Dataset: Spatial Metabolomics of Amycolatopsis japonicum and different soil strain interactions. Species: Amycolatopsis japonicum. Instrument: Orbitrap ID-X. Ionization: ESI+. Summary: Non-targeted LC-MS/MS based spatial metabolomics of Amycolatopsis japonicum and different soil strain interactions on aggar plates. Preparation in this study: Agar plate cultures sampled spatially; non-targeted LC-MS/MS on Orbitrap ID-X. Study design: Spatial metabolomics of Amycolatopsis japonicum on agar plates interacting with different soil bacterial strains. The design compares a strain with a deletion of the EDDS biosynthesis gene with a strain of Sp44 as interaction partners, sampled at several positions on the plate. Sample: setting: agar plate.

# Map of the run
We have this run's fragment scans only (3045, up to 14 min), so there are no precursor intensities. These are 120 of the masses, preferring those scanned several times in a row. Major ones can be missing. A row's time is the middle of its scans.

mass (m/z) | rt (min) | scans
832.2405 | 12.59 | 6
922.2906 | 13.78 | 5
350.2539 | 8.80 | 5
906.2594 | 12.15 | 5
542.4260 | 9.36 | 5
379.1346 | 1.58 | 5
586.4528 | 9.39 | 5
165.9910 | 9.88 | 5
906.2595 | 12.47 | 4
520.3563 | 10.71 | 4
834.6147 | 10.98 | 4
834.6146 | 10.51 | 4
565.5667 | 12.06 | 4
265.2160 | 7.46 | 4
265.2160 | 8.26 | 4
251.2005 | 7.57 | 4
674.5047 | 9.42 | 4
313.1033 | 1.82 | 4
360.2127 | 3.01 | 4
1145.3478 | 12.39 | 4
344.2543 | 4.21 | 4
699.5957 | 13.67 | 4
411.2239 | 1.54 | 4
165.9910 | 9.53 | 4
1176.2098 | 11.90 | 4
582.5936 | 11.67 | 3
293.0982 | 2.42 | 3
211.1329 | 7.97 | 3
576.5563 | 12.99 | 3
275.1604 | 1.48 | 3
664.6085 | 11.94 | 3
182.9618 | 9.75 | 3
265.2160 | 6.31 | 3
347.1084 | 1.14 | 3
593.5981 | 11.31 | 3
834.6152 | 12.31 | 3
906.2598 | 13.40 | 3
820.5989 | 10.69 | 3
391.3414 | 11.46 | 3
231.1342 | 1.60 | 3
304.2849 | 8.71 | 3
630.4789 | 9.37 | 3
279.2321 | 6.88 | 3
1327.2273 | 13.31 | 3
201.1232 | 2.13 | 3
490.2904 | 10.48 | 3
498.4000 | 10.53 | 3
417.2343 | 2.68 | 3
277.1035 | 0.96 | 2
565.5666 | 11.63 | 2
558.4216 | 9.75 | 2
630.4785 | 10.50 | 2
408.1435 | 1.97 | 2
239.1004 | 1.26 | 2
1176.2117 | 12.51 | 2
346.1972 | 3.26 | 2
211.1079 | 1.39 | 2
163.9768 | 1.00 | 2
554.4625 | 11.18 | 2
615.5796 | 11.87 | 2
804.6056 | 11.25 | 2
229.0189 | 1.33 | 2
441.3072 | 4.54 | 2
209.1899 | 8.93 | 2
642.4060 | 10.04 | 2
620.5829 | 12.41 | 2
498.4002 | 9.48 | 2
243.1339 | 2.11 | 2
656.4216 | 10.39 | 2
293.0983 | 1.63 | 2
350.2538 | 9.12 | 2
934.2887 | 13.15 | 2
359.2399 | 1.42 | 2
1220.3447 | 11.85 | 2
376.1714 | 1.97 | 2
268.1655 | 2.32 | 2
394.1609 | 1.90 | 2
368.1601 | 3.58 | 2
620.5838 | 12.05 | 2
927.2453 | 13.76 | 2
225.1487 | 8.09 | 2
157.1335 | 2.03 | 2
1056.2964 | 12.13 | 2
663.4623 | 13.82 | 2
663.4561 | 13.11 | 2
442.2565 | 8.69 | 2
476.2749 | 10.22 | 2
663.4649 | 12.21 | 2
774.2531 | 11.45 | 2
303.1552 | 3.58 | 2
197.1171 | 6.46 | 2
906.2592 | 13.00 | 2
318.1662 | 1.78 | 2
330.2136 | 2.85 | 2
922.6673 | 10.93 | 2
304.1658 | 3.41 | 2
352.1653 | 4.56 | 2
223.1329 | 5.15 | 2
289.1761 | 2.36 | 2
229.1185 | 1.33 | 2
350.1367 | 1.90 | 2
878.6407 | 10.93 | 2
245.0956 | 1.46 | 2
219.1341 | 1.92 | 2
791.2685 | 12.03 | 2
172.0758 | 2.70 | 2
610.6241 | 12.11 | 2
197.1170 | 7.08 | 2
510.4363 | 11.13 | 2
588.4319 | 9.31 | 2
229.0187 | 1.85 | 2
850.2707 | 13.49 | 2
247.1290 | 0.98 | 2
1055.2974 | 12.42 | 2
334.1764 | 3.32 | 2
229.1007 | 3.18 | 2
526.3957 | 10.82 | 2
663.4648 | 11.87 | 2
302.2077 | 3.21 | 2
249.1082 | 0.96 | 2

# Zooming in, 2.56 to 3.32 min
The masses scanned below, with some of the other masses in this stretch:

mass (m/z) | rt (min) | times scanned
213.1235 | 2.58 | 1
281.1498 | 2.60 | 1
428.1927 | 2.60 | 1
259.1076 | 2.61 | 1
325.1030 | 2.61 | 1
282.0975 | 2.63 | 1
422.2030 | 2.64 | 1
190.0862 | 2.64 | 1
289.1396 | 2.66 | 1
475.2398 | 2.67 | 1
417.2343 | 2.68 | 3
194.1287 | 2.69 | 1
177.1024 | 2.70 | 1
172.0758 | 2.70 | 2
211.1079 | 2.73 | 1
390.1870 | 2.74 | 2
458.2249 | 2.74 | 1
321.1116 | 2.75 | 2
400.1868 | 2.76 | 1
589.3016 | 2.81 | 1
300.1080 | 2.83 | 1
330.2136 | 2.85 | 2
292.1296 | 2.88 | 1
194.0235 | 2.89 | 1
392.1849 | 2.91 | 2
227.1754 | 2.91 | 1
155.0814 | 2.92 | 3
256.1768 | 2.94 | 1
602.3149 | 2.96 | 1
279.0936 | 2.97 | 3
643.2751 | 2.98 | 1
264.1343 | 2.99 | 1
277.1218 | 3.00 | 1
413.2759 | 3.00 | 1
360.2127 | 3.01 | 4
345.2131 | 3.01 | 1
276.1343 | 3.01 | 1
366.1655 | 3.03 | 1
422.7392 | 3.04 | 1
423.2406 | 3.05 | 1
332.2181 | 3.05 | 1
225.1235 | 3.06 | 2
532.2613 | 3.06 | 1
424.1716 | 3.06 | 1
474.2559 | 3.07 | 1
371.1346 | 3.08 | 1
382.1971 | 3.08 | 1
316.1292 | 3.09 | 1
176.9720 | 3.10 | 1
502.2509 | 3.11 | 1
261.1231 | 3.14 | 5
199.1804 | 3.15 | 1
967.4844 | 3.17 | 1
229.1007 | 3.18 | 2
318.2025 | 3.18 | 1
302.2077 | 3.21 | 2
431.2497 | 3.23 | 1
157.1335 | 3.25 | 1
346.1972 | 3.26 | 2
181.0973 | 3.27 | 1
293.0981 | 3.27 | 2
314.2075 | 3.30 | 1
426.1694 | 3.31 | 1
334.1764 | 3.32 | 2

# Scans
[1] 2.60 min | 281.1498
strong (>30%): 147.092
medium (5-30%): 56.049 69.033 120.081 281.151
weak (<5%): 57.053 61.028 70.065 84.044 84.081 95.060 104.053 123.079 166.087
Tentative composition C14H21N2O4+. (p = 0.77).
Fragment ions: 281.151 precursor; 147.092 C9H11N2+; 120.081 C8H10N+; 84.081 C5H10N+; 69.033 C4H5O+; 56.049 C3H6N+

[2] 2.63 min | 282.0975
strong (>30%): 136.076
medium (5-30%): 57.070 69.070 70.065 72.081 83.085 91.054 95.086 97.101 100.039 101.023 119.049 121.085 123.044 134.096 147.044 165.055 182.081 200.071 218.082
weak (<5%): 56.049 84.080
[M+H]+ of C13H15NO6; best candidate, uncertain: O=C(O)CCC(=O)NC(Cc1ccc(O)cc1)C(=O)O. (p = 0.68).
Fragment ions: 200.071 C12H10NO2+; 182.081 C9H12NO3+; 165.055 C9H9O3+; 147.044 C9H7O2+; 136.076 C8H10NO+; 134.096 C9H12N+; 123.044 C7H7O2+; 119.049 C8H7O+; 101.023 C4H5O3+; 100.039 C4H6NO2+; 97.101 C7H13+; 95.086 C7H11+; 91.054 C7H7+; 84.080 C5H10N+; 83.085 C6H11+; 72.081 C4H10N+; 70.065 C4H8N+; 69.070 C5H9+; 57.070 C4H9+; 56.049 C3H6N+
Candidates for C13H15NO6 [M+H]+, with the chance of each: O=C(O)CCC(=O)NC(Cc1ccc(O)cc1)C(=O)O: 0.68; not listed: 0.32

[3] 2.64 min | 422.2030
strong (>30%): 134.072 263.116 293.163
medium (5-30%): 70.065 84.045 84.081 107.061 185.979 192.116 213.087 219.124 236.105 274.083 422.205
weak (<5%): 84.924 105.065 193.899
Fragments with one fitting formula: 84.081 C5H10N+, 84.045 C4H6NO+, 70.065 C4H8N+.

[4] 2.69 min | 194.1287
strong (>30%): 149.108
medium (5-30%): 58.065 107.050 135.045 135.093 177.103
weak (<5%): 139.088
Tentative composition C10H16N3O+. This ion alone may not settle the call.

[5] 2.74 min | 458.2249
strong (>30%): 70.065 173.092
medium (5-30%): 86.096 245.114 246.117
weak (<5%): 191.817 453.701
Fragments with one fitting formula: 173.092 C7H13N2O3+, 86.096 C5H12N+, 70.065 C4H8N+. Often a marker: 86.096 (leucine or isoleucine immonium), 70.065 (proline immonium); isomers are possible.

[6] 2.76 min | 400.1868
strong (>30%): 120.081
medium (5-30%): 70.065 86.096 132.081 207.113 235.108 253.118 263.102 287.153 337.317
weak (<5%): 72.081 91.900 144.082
Likely Phe-Ser-Phe, NC(Cc1ccccc1)C(=O)NC(CO)C(=O)NC(Cc1ccccc1)C(=O)O or a close isomer (C21H25N3O5, [M+H]+). (p = 0.72).
Fragment ions: 287.153 C20H19N2+; 263.102 C13H15N2O4+; 253.118 C12H17N2O4+; 235.108 C12H15N2O3+; 207.113 C11H15N2O2+; 132.081 C9H10N+; 120.081 C8H10N+; 86.096 C5H12N+; 72.081 C4H10N+; 70.065 C4H8N+

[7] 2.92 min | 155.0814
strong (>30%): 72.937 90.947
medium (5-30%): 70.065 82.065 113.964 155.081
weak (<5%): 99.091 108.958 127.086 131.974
Tentative composition C7H11N2O2+. Much of the strong signal is not assigned to this ion.

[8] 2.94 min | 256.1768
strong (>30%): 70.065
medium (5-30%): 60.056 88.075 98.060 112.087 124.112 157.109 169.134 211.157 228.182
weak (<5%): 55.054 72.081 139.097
Tentative composition C11H22N5O2+. This spectrum alone may not be enough to confirm it. (p = 0.84).
Fragment ions: 228.182 C10H22N5O+; 169.134 C9H17N2O+; 157.109 C6H13N4O+; 124.112 C8H14N+; 112.087 C5H10N3+; 98.060 C5H8NO+; 88.075 C4H10NO+; 72.081 C4H10N+; 70.065 C4H8N+
Candidates for C11H21N5O2 [M+H]+, with the chance of each: NC(N)=NCCCCNC(=O)C1CCCN1C=O: 0.24; not listed: 0.76

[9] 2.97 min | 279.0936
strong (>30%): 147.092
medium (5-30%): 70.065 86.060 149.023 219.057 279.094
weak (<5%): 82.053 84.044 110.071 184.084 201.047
Tentative composition C18H16OP+. Much of the strong signal is not assigned to this ion.

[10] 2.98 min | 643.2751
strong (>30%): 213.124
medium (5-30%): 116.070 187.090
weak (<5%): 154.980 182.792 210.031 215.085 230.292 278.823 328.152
Fragments with one fitting formula: 116.070 C5H10NO2+.

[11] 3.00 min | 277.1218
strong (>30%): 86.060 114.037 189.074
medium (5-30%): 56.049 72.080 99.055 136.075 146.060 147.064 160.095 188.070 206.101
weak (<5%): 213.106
Fragments with one fitting formula: 99.055 C4H7N2O+, 86.060 C4H8NO+, 72.080 C4H10N+, 56.049 C3H6N+.

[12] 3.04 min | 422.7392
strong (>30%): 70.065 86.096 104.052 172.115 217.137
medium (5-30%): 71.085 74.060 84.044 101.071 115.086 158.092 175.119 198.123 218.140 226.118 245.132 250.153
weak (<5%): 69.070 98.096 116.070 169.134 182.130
Fragments with one fitting formula: 158.092 C6H12N3O2+, 115.086 C5H11N2O+, 101.071 C4H9N2O+, 86.096 C5H12N+, 84.044 C4H6NO+, 74.060 C3H8NO+, 71.085 C5H11+, 70.065 C4H8N+. Often a marker: 86.096 (leucine or isoleucine immonium), 84.044 (glutamate or glutamine fragment), 70.065 (proline immonium); isomers are possible.

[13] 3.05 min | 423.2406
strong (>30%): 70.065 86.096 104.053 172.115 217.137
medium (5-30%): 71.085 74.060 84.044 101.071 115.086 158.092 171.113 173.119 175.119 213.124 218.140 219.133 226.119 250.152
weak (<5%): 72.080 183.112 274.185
Fragments with one fitting formula: 171.113 C8H15N2O2+, 158.092 C6H12N3O2+, 115.086 C5H11N2O+, 101.071 C4H9N2O+, 86.096 C5H12N+, 84.044 C4H6NO+, 74.060 C3H8NO+, 71.085 C5H11+, 70.065 C4H8N+. Often a marker: 86.096 (leucine or isoleucine immonium), 84.044 (glutamate or glutamine fragment), 70.065 (proline immonium); isomers are possible.

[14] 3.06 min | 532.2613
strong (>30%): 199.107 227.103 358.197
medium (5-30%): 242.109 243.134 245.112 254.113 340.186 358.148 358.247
Not annotated.

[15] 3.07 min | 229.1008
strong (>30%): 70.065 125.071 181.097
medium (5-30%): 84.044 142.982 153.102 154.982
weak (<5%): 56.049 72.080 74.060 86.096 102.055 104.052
[M+H]+ of C10H16N2O2S; a weak lead is cyclo(methionylpropyl), CSCCC1NC(=O)C2CCCN2C1=O or something close to it. (p = 0.55).
Fragment ions: 181.097 C9H13N2O2+; 153.102 C8H13N2O+; 125.071 C6H9N2O+; 86.096 C5H12N+; 84.044 C4H6NO+; 70.065 C4H8N+

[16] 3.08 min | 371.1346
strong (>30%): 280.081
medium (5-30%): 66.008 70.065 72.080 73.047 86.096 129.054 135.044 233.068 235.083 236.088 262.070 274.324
Fragments with one fitting formula: 129.054 C6H9O3+, 86.096 C5H12N+, 72.080 C4H10N+, 70.065 C4H8N+.

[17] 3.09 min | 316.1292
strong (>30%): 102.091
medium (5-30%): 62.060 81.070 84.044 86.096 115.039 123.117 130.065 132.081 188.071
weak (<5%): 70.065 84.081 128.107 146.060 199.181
Tentative composition C16H18N3O4+. (p = 0.61).
Fragment ions: 188.071 C11H10NO2+; 146.060 C9H8NO+; 132.081 C9H10N+; 130.065 C9H8N+; 115.039 C5H7O3+; 102.091 C5H12NO+; 86.096 C5H12N+; 84.081 C5H10N+; 84.044 C4H6NO+; 81.070 C6H9+; 62.060 C2H8NO+
Candidates for C16H17N3O4 [M+H]+, with the chance of each: PyroGlu-Trp, O=C1CCC(C(=O)NC(Cc2c[nH]c3ccccc23)C(=O)O)N1: 0.41; not listed: 0.59

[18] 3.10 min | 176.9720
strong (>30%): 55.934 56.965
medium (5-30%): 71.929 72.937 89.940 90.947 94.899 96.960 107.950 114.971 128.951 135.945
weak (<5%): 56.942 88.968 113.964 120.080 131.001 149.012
Reads as inorganic or metal-containing ion. (p = 0.80)

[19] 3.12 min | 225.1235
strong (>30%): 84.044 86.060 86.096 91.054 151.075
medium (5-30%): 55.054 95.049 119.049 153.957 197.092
The ion is C11H17N2O3+. (p = 0.97).
Fragment ions: 197.092 C9H13N2O3+; 151.075 C9H11O2+; 119.049 C8H7O+; 95.049 C6H7O+; 91.054 C7H7+; 86.096 C5H12N+; 86.060 C4H8NO+; 84.044 C4H6NO+; 55.054 C4H7+
Candidates for C11H16N2O3 [M+H]+, with the chance of each: COc1cc(CCNC(=O)CN)ccc1O (in silico): 0.19; not listed: 0.81

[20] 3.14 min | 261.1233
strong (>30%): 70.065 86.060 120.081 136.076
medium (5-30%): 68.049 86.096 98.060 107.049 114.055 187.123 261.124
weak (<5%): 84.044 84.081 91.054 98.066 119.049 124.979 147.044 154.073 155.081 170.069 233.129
C14H17N2O3+; most likely C14H16N2O3 as [M+H]+. No structure assigned. (p = 0.94).
Fragment ions: 261.124 precursor; 187.123 C12H15N2+; 136.076 C8H10NO+; 120.081 C8H10N+; 114.055 C5H8NO2+; 107.049 C7H7O+; 98.060 C5H8NO+; 86.096 C5H12N+; 86.060 C4H8NO+; 70.065 C4H8N+; 68.049 C4H6N+

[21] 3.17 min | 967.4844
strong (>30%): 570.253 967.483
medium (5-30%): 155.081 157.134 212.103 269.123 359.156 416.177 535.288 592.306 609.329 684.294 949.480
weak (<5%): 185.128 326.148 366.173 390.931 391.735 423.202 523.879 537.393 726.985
Fragments with one fitting formula: 157.134 C8H17N2O+, 155.081 C7H11N2O2+.

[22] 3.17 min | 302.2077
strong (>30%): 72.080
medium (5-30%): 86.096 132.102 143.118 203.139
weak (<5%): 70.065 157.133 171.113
C14H28N3O4+; most likely C14H27N3O4 as [M+H]+. No structure assigned. (p = 0.96).
Fragment ions: 203.139 C9H19N2O3+; 171.113 C8H15N2O2+; 157.133 C8H17N2O+; 143.118 C7H15N2O+; 132.102 C6H14NO2+; 86.096 C5H12N+; 72.080 C4H10N+
Candidates for C14H27N3O4 [M+H]+, with the chance of each: Ala-Val-Ile, CCC(C)C(NC(=O)C(NC(=O)C(C)N)C(C)C)C(=O)O: 0.17; Ala-Val-Leu, CC(C)CC(NC(=O)C(NC(=O)C(C)N)C(C)C)C(=O)O: 0.12; not listed: 0.71

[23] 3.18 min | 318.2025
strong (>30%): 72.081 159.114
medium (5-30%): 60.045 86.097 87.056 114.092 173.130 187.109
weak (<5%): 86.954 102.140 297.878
C14H28N3O5+; most likely C14H27N3O5 as [M+H]+. No structure assigned. (p = 0.99).
Fragment ions: 114.092 C6H12NO+; 87.056 C3H7N2O+; 86.097 C5H12N+; 72.081 C4H10N+; 60.045 C2H6NO+
Candidates for C14H27N3O5 [M+H]+, with the chance of each: Ser-Val-Leu, CC(C)CC(NC(=O)C(NC(=O)C(N)CO)C(C)C)C(=O)O: 0.15; Ser-Val-Ile, CCC(C)C(NC(=O)C(NC(=O)C(N)CO)C(C)C)C(=O)O: 0.12; not listed: 0.73

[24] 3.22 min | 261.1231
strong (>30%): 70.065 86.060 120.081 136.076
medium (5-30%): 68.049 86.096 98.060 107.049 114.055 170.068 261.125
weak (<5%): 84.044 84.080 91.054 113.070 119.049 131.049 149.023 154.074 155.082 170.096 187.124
C14H17N2O3+; most likely C14H16N2O3 as [M+H]+. No structure assigned. (p = 0.94).
Fragment ions: 261.125 precursor; 187.124 C12H15N2+; 136.076 C8H10NO+; 120.081 C8H10N+; 119.049 C8H7O+; 114.055 C5H8NO2+; 107.049 C7H7O+; 98.060 C5H8NO+; 91.054 C7H7+; 86.096 C5H12N+; 86.060 C4H8NO+; 70.065 C4H8N+; 68.049 C4H6N+

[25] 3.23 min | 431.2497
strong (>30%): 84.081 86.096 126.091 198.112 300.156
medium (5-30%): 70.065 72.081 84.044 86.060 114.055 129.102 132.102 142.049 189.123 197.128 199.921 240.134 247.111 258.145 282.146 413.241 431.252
C19H35N4O7+; most likely C19H34N4O7 as [M+H]+. No structure assigned. (p = 0.99). Likely class: Carboxylic acids and derivatives.
Fragment ions: 431.252 precursor; 282.146 C15H22O5+•; 258.145 C11H20N3O4+; 240.134 C11H18N3O3+; 198.112 C10H16NO3+; 197.128 C10H17N2O2+; 189.123 C8H17N2O3+; 142.049 C6H8NO3+; 132.102 C6H14NO2+; 129.102 C6H13N2O+; 126.091 C7H12NO+; 114.055 C5H8NO2+; 86.096 C5H12N+; 86.060 C4H8NO+; 84.081 C5H10N+; 84.044 C4H6NO+; 72.081 C4H10N+; 70.065 C4H8N+

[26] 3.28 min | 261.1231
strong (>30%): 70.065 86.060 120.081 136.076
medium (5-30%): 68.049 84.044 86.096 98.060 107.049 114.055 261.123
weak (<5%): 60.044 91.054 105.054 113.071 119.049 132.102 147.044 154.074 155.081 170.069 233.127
C14H17N2O3+; most likely C14H16N2O3 as [M+H]+. No structure assigned. (p = 0.93).
Fragment ions: 261.123 precursor; 136.076 C8H10NO+; 120.081 C8H10N+; 119.049 C8H7O+; 114.055 C5H8NO2+; 107.049 C7H7O+; 98.060 C5H8NO+; 86.096 C5H12N+; 86.060 C4H8NO+; 84.044 C4H6NO+; 70.065 C4H8N+; 68.049 C4H6N+

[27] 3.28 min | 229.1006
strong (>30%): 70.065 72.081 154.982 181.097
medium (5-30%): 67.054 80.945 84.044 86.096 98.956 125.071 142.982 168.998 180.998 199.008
C10H17N2O2S+; most likely C10H16N2O2S as [M+H]+. No structure assigned. (p = 0.94).
Fragment ions: 181.097 C9H13N2O2+; 125.071 C6H9N2O+; 86.096 C5H12N+; 84.044 C4H6NO+; 72.081 C4H10N+; 70.065 C4H8N+; 67.054 C5H7+
Candidates for C10H16N2O2S [M+H]+, with the chance of each: cyclo(methionylpropyl), CSCCC1NC(=O)C2CCCN2C1=O: 0.31; not listed: 0.69

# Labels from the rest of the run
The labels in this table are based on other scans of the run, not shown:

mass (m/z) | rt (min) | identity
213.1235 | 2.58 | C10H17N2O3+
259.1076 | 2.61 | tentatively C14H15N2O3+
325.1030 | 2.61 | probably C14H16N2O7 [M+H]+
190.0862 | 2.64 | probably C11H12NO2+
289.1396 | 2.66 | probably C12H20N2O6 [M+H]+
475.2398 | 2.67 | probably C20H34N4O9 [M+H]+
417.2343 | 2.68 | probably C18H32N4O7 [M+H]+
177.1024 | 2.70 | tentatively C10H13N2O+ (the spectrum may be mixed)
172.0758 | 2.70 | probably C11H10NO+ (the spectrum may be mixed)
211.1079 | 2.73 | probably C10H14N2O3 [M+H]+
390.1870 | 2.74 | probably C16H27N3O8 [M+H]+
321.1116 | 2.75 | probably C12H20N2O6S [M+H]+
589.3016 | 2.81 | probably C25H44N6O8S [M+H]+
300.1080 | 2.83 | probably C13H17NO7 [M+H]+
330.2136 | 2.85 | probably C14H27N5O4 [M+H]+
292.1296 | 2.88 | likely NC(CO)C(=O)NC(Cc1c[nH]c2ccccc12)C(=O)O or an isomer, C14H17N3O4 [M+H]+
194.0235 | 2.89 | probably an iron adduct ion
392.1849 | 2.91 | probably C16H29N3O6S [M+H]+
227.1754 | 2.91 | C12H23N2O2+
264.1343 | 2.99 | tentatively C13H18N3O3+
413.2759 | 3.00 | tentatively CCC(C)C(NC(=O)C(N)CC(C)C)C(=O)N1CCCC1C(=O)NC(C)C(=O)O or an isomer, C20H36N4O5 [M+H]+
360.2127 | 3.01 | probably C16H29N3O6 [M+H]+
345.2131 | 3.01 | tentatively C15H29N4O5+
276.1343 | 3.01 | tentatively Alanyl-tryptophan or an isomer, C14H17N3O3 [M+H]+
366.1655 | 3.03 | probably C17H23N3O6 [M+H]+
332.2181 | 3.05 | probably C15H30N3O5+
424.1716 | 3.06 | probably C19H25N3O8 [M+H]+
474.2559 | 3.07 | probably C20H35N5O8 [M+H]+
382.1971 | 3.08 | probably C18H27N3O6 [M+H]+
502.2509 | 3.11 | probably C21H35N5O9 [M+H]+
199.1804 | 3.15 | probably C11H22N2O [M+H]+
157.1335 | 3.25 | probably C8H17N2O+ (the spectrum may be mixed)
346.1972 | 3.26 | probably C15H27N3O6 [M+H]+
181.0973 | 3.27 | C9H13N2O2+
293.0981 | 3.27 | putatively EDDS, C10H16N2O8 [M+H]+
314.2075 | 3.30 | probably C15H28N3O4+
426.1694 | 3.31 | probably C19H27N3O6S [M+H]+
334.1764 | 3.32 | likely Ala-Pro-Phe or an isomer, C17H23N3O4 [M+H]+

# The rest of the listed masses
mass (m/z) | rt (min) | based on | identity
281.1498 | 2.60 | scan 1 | tentatively C14H21N2O4+
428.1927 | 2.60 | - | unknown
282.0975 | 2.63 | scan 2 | tentatively O=C(O)CCC(=O)NC(Cc1ccc(O)cc1)C(=O)O, C13H15NO6 [M+H]+
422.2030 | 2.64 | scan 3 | unknown
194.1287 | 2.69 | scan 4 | tentatively C10H16N3O+
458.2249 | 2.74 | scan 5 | unknown
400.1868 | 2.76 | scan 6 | likely Phe-Ser-Phe or an isomer, C21H25N3O5 [M+H]+
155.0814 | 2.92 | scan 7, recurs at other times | tentatively C7H11N2O2+ (the spectrum may be mixed) (perhaps background, or a peak's tail)
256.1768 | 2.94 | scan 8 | tentatively C11H22N5O2+
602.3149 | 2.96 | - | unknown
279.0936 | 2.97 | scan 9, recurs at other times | tentatively C18H16OP+ (the spectrum may be mixed) (perhaps background, or a peak's tail)
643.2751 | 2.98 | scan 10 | unknown
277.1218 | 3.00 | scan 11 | unknown
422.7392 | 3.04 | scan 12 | unknown
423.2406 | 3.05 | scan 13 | unknown
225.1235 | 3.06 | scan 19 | C11H17N2O3+
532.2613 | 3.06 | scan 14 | unknown
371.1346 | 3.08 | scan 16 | unknown
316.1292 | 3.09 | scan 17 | tentatively C16H18N3O4+
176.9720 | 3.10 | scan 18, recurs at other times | probably an inorganic or metal-containing ion (perhaps background, or a peak's tail)
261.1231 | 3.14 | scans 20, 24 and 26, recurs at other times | probably C14H16N2O3 [M+H]+ (perhaps background, or a peak's tail)
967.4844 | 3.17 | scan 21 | unknown
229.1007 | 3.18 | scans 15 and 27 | tentatively cyclo(methionylpropyl) or an isomer, C10H16N2O2S [M+H]+
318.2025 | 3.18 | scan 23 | probably C14H27N3O5 [M+H]+
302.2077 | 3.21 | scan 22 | probably C14H27N3O4 [M+H]+
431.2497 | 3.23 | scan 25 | probably C19H34N4O7 [M+H]+